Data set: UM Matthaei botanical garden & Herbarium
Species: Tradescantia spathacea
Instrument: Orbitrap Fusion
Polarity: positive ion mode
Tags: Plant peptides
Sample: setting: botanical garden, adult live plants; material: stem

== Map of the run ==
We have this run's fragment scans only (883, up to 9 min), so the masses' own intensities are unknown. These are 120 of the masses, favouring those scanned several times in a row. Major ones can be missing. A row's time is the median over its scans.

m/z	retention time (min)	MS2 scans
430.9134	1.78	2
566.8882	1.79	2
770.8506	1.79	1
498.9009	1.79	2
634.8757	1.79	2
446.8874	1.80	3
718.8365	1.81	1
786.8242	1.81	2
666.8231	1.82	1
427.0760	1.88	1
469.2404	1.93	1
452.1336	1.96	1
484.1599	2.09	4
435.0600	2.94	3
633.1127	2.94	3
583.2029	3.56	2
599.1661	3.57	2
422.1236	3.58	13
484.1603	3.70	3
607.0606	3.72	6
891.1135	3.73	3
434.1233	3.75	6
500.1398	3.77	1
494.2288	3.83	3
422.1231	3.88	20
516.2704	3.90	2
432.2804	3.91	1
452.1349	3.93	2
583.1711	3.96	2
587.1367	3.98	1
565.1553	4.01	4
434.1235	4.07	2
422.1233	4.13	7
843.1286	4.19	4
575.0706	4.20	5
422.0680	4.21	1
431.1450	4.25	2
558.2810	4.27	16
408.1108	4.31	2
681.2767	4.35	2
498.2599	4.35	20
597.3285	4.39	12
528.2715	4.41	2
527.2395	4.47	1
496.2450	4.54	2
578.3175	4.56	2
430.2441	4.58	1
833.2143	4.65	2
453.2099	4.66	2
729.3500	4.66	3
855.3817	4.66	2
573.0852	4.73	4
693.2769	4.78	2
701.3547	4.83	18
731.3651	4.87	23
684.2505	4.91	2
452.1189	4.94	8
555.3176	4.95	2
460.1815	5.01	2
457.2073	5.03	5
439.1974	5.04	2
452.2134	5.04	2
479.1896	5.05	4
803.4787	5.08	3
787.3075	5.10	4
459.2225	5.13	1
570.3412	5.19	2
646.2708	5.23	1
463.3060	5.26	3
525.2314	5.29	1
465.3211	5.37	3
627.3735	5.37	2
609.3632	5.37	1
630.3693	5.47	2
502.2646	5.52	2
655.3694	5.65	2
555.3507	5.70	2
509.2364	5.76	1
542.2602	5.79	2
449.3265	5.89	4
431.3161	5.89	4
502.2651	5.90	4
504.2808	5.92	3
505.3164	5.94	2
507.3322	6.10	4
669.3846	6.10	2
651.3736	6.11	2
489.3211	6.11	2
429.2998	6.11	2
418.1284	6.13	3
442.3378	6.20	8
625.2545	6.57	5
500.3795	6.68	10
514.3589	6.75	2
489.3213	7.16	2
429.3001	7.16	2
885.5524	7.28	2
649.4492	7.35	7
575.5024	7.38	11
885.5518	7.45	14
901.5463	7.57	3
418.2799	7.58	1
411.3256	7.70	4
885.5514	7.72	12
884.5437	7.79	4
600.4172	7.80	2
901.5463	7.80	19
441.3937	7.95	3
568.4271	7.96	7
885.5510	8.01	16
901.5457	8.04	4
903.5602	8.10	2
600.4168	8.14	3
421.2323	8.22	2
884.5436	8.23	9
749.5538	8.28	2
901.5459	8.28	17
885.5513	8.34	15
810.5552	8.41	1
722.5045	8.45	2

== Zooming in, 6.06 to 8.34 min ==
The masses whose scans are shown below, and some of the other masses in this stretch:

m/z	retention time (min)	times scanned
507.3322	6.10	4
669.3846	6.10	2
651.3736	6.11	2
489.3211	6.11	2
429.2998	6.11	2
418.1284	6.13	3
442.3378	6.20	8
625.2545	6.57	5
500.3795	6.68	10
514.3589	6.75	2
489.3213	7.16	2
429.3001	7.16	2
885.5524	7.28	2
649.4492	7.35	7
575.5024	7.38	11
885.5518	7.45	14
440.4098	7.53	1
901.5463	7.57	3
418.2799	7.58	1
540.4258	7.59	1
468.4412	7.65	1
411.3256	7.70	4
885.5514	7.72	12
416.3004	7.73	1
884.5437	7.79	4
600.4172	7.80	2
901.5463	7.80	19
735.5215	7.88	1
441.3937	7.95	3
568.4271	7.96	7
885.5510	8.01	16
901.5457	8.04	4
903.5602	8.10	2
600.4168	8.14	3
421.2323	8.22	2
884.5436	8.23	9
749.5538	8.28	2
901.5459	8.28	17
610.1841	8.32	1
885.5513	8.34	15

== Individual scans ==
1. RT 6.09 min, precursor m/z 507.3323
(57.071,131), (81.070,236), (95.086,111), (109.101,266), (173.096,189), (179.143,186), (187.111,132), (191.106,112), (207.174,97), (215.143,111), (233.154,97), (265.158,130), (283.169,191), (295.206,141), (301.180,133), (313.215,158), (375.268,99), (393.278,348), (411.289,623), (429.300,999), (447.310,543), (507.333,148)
Composition C29H47O7+; not identified further. Confidence 1.00. Class: Steroids and steroid derivatives.
Peaks:
- m/z 507.333 precursor
- m/z 447.310 C27H43O5+ (loss of C2H4O2)
- m/z 429.300 C27H41O4+ (loss of C2H6O3)
- m/z 411.289 C27H39O3+
- m/z 393.278 C27H37O2+
- m/z 375.268 C27H35O+
- m/z 313.215 C21H29O2+
- m/z 301.180 C19H25O3+
- m/z 265.158 C19H21O+
- m/z 233.154 C15H21O2+
- m/z 215.143 C15H19O+
- m/z 207.174 C14H23O+
- m/z 191.106 C12H15O2+
- m/z 187.111 C13H15O+
- m/z 179.143 C12H19O+
- m/z 173.096 C12H13O+
- m/z 109.101 C8H13+
- m/z 95.086 C7H11+
- m/z 81.070 C6H9+
- m/z 57.071 C4H9+

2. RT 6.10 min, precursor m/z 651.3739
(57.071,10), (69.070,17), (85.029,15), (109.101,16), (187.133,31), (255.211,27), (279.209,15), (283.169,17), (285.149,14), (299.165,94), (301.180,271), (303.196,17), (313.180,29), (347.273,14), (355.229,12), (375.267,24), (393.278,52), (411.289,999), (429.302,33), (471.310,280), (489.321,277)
Composition C35H55O11+; not identified further. Confidence 0.99. Class: Steroids and steroid derivatives.
Peaks:
- m/z 489.321 C29H45O6+
- m/z 471.310 C29H43O5+
- m/z 411.289 C27H39O3+
- m/z 393.278 C27H37O2+
- m/z 301.180 C19H25O3+
- m/z 299.165 C19H23O3+

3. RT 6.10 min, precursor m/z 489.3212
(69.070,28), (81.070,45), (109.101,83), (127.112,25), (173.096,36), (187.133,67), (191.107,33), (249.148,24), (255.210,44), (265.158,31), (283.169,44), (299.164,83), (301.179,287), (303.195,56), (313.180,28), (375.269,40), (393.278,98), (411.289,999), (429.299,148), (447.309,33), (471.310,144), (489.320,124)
Composition C29H45O6+; not identified further. Confidence 0.97. Class: Steroids and steroid derivatives.
Peaks:
- m/z 489.320 precursor
- m/z 471.310 C29H43O5+ (loss of H2O)
- m/z 429.299 C27H41O4+ (loss of C2H4O2)
- m/z 411.289 C27H39O3+ (loss of C2H6O3)
- m/z 393.278 C27H37O2+
- m/z 303.195 C19H27O3+
- m/z 301.179 C19H25O3+
- m/z 299.164 C19H23O3+
- m/z 283.169 C19H23O2+
- m/z 255.210 C19H27+
- m/z 187.133 C10H19O3+
- m/z 109.101 C8H13+
- m/z 81.070 C6H9+

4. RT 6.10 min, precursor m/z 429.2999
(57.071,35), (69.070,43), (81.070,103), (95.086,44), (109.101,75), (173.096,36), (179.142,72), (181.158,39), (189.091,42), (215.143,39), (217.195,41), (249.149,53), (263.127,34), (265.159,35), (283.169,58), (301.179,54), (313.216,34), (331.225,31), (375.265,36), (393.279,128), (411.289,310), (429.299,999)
Composition C27H41O4+; not identified further. Confidence 0.99. Class: Steroids and steroid derivatives.
Peaks:
- m/z 429.299 precursor
- m/z 411.289 C27H39O3+ (loss of H2O)
- m/z 393.279 C27H37O2+ (loss of 2 H2O)
- m/z 331.225 C21H31O3+ (loss of C6H10O)
- m/z 313.216 C21H29O2+
- m/z 301.179 C19H25O3+
- m/z 283.169 C19H23O2+
- m/z 263.127 C15H19O4+
- m/z 249.149 C15H21O3+
- m/z 217.195 C16H25+
- m/z 215.143 C15H19O+
- m/z 189.091 C12H13O2+
- m/z 181.158 C12H21O+
- m/z 179.142 C12H19O+
- m/z 173.096 C12H13O+
- m/z 109.101 C8H13+
- m/z 95.086 C7H11+
- m/z 81.070 C6H9+
- m/z 69.070 C5H9+
- m/z 57.071 C4H9+

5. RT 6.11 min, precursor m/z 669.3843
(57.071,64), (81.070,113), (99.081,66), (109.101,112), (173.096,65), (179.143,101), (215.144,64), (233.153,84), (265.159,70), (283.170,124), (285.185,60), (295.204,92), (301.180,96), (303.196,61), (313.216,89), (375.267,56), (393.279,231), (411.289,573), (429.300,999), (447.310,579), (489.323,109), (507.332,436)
Composition C35H57O12+; not identified further. Confidence 0.99. Class: Steroids and steroid derivatives.
Peaks:
- m/z 507.332 C29H47O7+
- m/z 489.323 C29H45O6+
- m/z 447.310 C27H43O5+
- m/z 429.300 C27H41O4+
- m/z 411.289 C27H39O3+
- m/z 313.216 C21H29O2+
- m/z 303.196 C19H27O3+
- m/z 301.180 C19H25O3+
- m/z 295.204 C21H27O+
- m/z 285.185 C19H25O2+
- m/z 283.170 C19H23O2+
- m/z 265.159 C19H21O+
- m/z 233.153 C15H21O2+
- m/z 215.144 C15H19O+
- m/z 179.143 C12H19O+
- m/z 173.096 C12H13O+
- m/z 109.101 C8H13+
- m/z 99.081 C6H11O+
- m/z 81.070 C6H9+
- m/z 57.071 C4H9+

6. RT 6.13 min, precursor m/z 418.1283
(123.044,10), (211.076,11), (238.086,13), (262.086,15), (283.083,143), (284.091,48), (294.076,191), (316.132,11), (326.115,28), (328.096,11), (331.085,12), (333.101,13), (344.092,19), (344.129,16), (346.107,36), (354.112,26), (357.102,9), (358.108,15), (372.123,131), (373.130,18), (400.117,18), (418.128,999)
Likely formula C24H19NO6 ([M+H]+, ion C24H20NO6+). Confidence 0.83.
Peaks:
- m/z 418.128 precursor
- m/z 400.117 C24H18NO5+ (loss of H2O)
- m/z 372.123 C23H18NO4+ (loss of CH2O2)
- m/z 358.108 C22H16NO4+ (loss of C2H4O2)
- m/z 354.112 C23H16NO3+ (loss of CH2O2 + H2O)
- m/z 346.107 C21H16NO4+ (loss of C3H4O2)
- m/z 344.129 C22H18NO3+ (loss of C2H2O3)
- m/z 344.092 C21H14NO4+ (loss of C3H6O2)
- m/z 328.096 C21H14NO3+ (loss of C3H6O3)
- m/z 316.132 C21H18NO2+
- m/z 294.076 C17H12NO4+
- m/z 284.091 C16H14NO4+
- m/z 283.083 C16H13NO4+•
- m/z 262.086 C17H12NO2+
- m/z 238.086 C15H12NO2+
- m/z 211.076 C14H11O2+
- m/z 123.044 C7H7O2+

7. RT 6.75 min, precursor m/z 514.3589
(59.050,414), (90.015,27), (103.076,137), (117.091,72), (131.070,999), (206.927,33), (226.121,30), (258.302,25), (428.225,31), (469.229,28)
Likely formula C24H48O10 ([M+NH4]+, ion C24H52NO10+). Confidence 0.98.
Peaks:
- m/z 131.070 C6H11O3+
- m/z 117.091 C6H13O2+
- m/z 103.076 C5H11O2+
- m/z 59.050 C3H7O+
Structure candidates for C24H48O10 [M+NH4]+, most likely first:
- CC(O)COC(C)COC(C)COC(C)COC(C)COC(C)COC(C)COC(C)C(=O)O (in silico) (0.16)
- CC(O)COC(C)COC(C)COC(C)C(=O)OC(C)COC(C)COC(C)COC(C)CO (0.08)
- CC(O)COC(C)COC(C)COC(C)COC(C)COC(C)COC(C)COCCC(=O)O (0.04)
- other (0.72)

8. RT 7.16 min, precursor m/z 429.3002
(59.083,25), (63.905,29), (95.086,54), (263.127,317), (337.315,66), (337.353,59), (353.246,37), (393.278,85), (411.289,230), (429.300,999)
Tentative composition C27H41O4+. Confidence 0.73.
Peaks:
- m/z 429.300 precursor
- m/z 411.289 C27H39O3+ (loss of H2O)
- m/z 393.278 C27H37O2+ (loss of 2 H2O)
- m/z 353.246 C24H33O2+ (loss of C3H8O2)
- m/z 263.127 C15H19O4+
- m/z 95.086 C7H11+

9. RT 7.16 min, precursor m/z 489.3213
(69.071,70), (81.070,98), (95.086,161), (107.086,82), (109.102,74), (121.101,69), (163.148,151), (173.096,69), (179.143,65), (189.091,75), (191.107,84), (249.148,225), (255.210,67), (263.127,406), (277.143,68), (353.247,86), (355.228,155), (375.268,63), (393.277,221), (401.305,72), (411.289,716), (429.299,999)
Tentative composition C29H45O6+. Confidence 0.78.
Peaks:
- m/z 429.299 C27H41O4+ (loss of C2H4O2)
- m/z 411.289 C27H39O3+ (loss of C2H6O3)
- m/z 401.305 C26H41O3+ (loss of C3H4O3)
- m/z 393.277 C27H37O2+
- m/z 375.268 C27H35O+
- m/z 355.228 C23H31O3+
- m/z 353.247 C24H33O2+
- m/z 277.143 C16H21O4+
- m/z 263.127 C15H19O4+
- m/z 255.210 C19H27+
- m/z 249.148 C15H21O3+
- m/z 191.107 C12H15O2+
- m/z 189.091 C12H13O2+
- m/z 179.143 C12H19O+
- m/z 173.096 C12H13O+
- m/z 163.148 C12H19+
- m/z 121.101 C9H13+
- m/z 109.102 C8H13+
- m/z 107.086 C8H11+
- m/z 95.086 C7H11+
- m/z 81.070 C6H9+
- m/z 69.071 C5H9+

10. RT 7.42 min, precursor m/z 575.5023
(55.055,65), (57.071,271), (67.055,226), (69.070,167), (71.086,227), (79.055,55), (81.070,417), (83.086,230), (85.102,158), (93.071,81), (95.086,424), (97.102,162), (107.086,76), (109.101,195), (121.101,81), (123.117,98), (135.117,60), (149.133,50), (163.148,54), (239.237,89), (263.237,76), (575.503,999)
Likely formula C37H68O5 ([M+H-H2O]+, ion C37H67O4+). Confidence 0.94. Class: Glycerolipids.
Peaks:
- m/z 575.503 precursor
- m/z 263.237 C18H31O+
- m/z 239.237 C16H31O+
- m/z 163.148 C12H19+
- m/z 149.133 C11H17+
- m/z 135.117 C10H15+
- m/z 123.117 C9H15+
- m/z 121.101 C9H13+
- m/z 109.101 C8H13+
- m/z 107.086 C8H11+
- m/z 97.102 C7H13+
- m/z 95.086 C7H11+
- m/z 93.071 C7H9+
- m/z 85.102 C6H13+
- m/z 83.086 C6H11+
- m/z 81.070 C6H9+
- m/z 79.055 C6H7+
- m/z 71.086 C5H11+
- m/z 69.070 C5H9+
- m/z 67.055 C5H7+
- m/z 57.071 C4H9+
- m/z 55.055 C4H7+

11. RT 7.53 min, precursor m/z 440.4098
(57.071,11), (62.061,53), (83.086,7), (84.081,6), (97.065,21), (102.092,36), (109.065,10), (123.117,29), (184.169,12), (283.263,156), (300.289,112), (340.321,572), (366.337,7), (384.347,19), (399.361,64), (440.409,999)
Likely formula C27H53NO3 ([M+H]+, ion C27H54NO3+). Confidence 0.96. Class: Fatty Acyls.
Peaks:
- m/z 440.409 precursor
- m/z 340.321 C21H42NO2+
- m/z 300.289 C18H38NO2+
- m/z 283.263 C18H35O2+
- m/z 123.117 C9H15+
- m/z 102.092 C5H12NO+
- m/z 62.061 C2H8NO+
Structure candidates for C27H53NO3 [M+H]+, most likely first:
- CCCCCCCCCCCCCCCC(=O)OCCN1C(C)(C)CC(O)CC1(C)C (in silico) (0.20)
- other (0.80)

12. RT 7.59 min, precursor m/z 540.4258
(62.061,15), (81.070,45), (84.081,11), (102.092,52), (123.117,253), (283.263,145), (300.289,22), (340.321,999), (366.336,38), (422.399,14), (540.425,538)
Composition C31H58NO6+; not identified further. Confidence 0.99. Class: Fatty Acyls.
Peaks:
- m/z 540.425 precursor
- m/z 340.321 C21H42NO2+
- m/z 283.263 C18H35O2+
- m/z 123.117 C9H15+
- m/z 102.092 C5H12NO+
- m/z 81.070 C6H9+

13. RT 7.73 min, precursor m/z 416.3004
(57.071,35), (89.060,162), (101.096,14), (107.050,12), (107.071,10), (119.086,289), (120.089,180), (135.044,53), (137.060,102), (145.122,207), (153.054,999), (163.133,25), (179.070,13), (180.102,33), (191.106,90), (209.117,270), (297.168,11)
By mass alone: 119.086 C9H11+, 89.060 C4H9O2+.

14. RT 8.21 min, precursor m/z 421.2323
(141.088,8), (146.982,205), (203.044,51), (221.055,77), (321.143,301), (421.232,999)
Likely formula C18H39O7P ([M+Na]+, ion C18H39NaO7P+). Confidence 1.00. Class: Organic phosphoric acids and derivatives.
Peaks:
- m/z 421.232 precursor
- m/z 321.143 C12H27NaO6P+
- m/z 221.055 C6H15NaO5P+
- m/z 203.044 C6H13NaO4P+
- m/z 146.982 C2H5NaO4P+
Structure candidates for C18H39O7P [M+Na]+, most likely first:
- Tri(butoxyethyl)phosphate, CCCCOCCOP(=O)(OCCOCCCC)OCCOCCCC (0.17)
- other (0.83)

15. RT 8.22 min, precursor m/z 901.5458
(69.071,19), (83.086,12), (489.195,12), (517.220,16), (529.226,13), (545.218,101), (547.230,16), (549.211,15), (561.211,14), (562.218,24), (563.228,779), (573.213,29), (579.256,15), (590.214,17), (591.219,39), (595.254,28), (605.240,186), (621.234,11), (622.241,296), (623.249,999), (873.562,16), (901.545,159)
[M+H]+ of C55H72N4O7; a weak lead is C=CC1=C(C)C2=NC1=CC1=NC(=C(CC)C1=CO)C=c1[nH]c3c(c1C)C(=O)C(O)(C(=O)OC)C=3C1=NC(=C2)C(C)C1CCC(=O)OCC=C(C)CCCC(C)CCCC(C)CCCC(C)C or something close to it. Confidence 0.51.
Peaks:
- m/z 901.545 precursor
- m/z 623.249 C35H35N4O7+
- m/z 622.241 C35H34N4O7+•
- m/z 605.240 C35H33N4O6+
- m/z 563.228 C33H31N4O5+
- m/z 545.218 C33H29N4O4+

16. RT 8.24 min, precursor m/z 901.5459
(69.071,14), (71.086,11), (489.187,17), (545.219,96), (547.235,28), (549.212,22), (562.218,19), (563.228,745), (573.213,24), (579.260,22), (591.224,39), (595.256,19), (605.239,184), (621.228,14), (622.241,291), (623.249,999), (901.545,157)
[M+H]+ of C55H72N4O7; a weak lead is C=CC1=C(C)C2=NC1=CC1=NC(=C(CC)C1=CO)C=c1[nH]c3c(c1C)C(=O)C(O)(C(=O)OC)C=3C1=NC(=C2)C(C)C1CCC(=O)OCC=C(C)CCCC(C)CCCC(C)CCCC(C)C or something close to it. Confidence 0.51.
Peaks:
- m/z 901.545 precursor
- m/z 623.249 C35H35N4O7+
- m/z 622.241 C35H34N4O7+•
- m/z 605.239 C35H33N4O6+
- m/z 563.228 C33H31N4O5+
- m/z 545.219 C33H29N4O4+

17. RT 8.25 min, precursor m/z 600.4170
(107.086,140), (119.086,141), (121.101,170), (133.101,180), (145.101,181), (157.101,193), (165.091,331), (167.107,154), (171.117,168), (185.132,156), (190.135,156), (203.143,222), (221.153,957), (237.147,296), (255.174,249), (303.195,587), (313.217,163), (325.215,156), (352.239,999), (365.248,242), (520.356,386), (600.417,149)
By mass alone: 171.117 C13H15+, 157.101 C12H13+, 145.101 C11H13+, 133.101 C10H13+, 121.101 C9H13+, 119.086 C9H11+, 107.086 C8H11+.

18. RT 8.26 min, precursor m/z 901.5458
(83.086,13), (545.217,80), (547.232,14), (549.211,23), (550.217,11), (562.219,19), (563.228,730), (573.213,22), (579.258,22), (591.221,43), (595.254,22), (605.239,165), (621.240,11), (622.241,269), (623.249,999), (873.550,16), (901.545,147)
[M+H]+ of C55H72N4O7; a weak lead is C=CC1=C(C)C2=NC1=CC1=NC(=C(CC)C1=CO)C=c1[nH]c3c(c1C)C(=O)C(O)(C(=O)OC)C=3C1=NC(=C2)C(C)C1CCC(=O)OCC=C(C)CCCC(C)CCCC(C)CCCC(C)C or something close to it. Confidence 0.51.
Peaks:
- m/z 901.545 precursor
- m/z 623.249 C35H35N4O7+
- m/z 622.241 C35H34N4O7+•
- m/z 605.239 C35H33N4O6+
- m/z 591.221 C34H31N4O6+
- m/z 563.228 C33H31N4O5+
- m/z 545.217 C33H29N4O4+

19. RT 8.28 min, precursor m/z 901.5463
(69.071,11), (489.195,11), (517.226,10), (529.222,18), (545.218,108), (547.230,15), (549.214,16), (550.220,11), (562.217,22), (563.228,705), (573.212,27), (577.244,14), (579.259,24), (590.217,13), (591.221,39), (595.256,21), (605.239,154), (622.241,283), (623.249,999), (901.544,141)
[M+H]+ of C55H72N4O7; a weak lead is C=CC1=C(C)C2=NC1=CC1=NC(=C(CC)C1=CO)C=c1[nH]c3c(c1C)C(=O)C(O)(C(=O)OC)C=3C1=NC(=C2)C(C)C1CCC(=O)OCC=C(C)CCCC(C)CCCC(C)CCCC(C)C or something close to it. Confidence 0.51.
Peaks:
- m/z 901.544 precursor
- m/z 623.249 C35H35N4O7+
- m/z 622.241 C35H34N4O7+•
- m/z 605.239 C35H33N4O6+
- m/z 563.228 C33H31N4O5+
- m/z 545.218 C33H29N4O4+

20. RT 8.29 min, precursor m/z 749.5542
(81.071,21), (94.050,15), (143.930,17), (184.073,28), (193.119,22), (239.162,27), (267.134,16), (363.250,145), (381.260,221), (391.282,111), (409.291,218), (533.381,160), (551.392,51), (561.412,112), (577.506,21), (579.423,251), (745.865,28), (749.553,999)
By mass alone: 81.071 C6H9+. Candidate ion formulas, none certain: C39H77N2O11+ 0.17.

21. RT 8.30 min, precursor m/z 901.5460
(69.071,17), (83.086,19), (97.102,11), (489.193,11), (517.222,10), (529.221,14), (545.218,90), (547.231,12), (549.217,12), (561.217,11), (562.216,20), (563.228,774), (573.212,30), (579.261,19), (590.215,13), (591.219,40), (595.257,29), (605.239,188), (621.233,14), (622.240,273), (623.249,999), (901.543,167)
[M+H]+ of C55H72N4O7; a weak lead is C=CC1=C(C)C2=NC1=CC1=NC(=C(CC)C1=CO)C=c1[nH]c3c(c1C)C(=O)C(O)(C(=O)OC)C=3C1=NC(=C2)C(C)C1CCC(=O)OCC=C(C)CCCC(C)CCCC(C)CCCC(C)C or something close to it. Confidence 0.51.
Peaks:
- m/z 901.543 precursor
- m/z 623.249 C35H35N4O7+
- m/z 622.240 C35H34N4O7+•
- m/z 605.239 C35H33N4O6+
- m/z 563.228 C33H31N4O5+
- m/z 545.218 C33H29N4O4+

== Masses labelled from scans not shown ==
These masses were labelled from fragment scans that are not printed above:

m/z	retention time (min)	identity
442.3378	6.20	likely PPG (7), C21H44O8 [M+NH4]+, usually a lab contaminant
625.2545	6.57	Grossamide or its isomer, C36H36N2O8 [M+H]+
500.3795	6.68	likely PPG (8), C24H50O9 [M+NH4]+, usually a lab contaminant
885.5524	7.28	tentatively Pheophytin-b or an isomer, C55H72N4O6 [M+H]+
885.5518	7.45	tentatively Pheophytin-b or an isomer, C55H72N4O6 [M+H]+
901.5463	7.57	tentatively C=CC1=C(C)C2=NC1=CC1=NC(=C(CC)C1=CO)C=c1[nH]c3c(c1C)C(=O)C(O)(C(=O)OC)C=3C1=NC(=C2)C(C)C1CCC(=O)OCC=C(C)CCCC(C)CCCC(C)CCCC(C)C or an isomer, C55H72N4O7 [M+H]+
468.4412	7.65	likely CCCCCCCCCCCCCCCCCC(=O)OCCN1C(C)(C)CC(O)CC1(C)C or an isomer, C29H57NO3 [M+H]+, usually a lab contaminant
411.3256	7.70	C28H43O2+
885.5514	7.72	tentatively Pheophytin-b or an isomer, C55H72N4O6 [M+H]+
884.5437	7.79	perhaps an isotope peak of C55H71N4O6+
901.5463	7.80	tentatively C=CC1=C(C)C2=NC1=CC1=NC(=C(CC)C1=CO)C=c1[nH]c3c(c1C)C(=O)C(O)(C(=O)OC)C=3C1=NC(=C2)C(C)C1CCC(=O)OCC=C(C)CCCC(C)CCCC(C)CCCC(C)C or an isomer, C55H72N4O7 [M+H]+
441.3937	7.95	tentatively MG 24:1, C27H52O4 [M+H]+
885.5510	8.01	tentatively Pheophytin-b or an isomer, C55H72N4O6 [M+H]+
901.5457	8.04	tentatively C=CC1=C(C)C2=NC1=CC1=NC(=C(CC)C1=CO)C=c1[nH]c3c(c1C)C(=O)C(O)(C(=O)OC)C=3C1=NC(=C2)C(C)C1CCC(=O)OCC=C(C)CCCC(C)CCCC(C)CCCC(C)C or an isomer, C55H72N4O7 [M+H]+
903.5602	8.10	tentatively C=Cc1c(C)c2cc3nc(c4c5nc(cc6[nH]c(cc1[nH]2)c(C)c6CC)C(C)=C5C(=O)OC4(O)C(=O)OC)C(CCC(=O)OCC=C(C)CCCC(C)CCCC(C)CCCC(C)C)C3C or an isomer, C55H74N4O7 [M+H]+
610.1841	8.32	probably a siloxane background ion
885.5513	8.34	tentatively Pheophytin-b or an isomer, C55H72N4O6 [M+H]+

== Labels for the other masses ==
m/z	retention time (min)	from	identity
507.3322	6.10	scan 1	C29H47O7+
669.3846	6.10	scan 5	C35H57O12+
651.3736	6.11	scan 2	C35H55O11+
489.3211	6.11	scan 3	C29H45O6+
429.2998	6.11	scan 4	C27H41O4+
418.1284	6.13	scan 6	probably C24H19NO6 [M+H]+
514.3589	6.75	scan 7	probably C24H48O10 [M+NH4]+
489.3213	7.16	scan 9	tentatively C29H45O6+
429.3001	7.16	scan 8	tentatively C27H41O4+
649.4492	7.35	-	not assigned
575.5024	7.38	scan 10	probably C37H68O5 [M+H-H2O]+
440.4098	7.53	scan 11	probably C27H53NO3 [M+H]+
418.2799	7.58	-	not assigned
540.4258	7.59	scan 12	C31H58NO6+
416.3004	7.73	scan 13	not assigned
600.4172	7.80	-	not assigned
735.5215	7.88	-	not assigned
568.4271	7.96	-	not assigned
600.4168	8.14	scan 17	not assigned
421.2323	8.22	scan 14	probably C18H39O7P [M+Na]+
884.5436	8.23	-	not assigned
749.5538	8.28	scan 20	not assigned
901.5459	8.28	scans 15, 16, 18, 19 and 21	tentatively C=CC1=C(C)C2=NC1=CC1=NC(=C(CC)C1=CO)C=c1[nH]c3c(c1C)C(=O)C(O)(C(=O)OC)C=3C1=NC(=C2)C(C)C1CCC(=O)OCC=C(C)CCCC(C)CCCC(C)CCCC(C)C or an isomer, C55H72N4O7 [M+H]+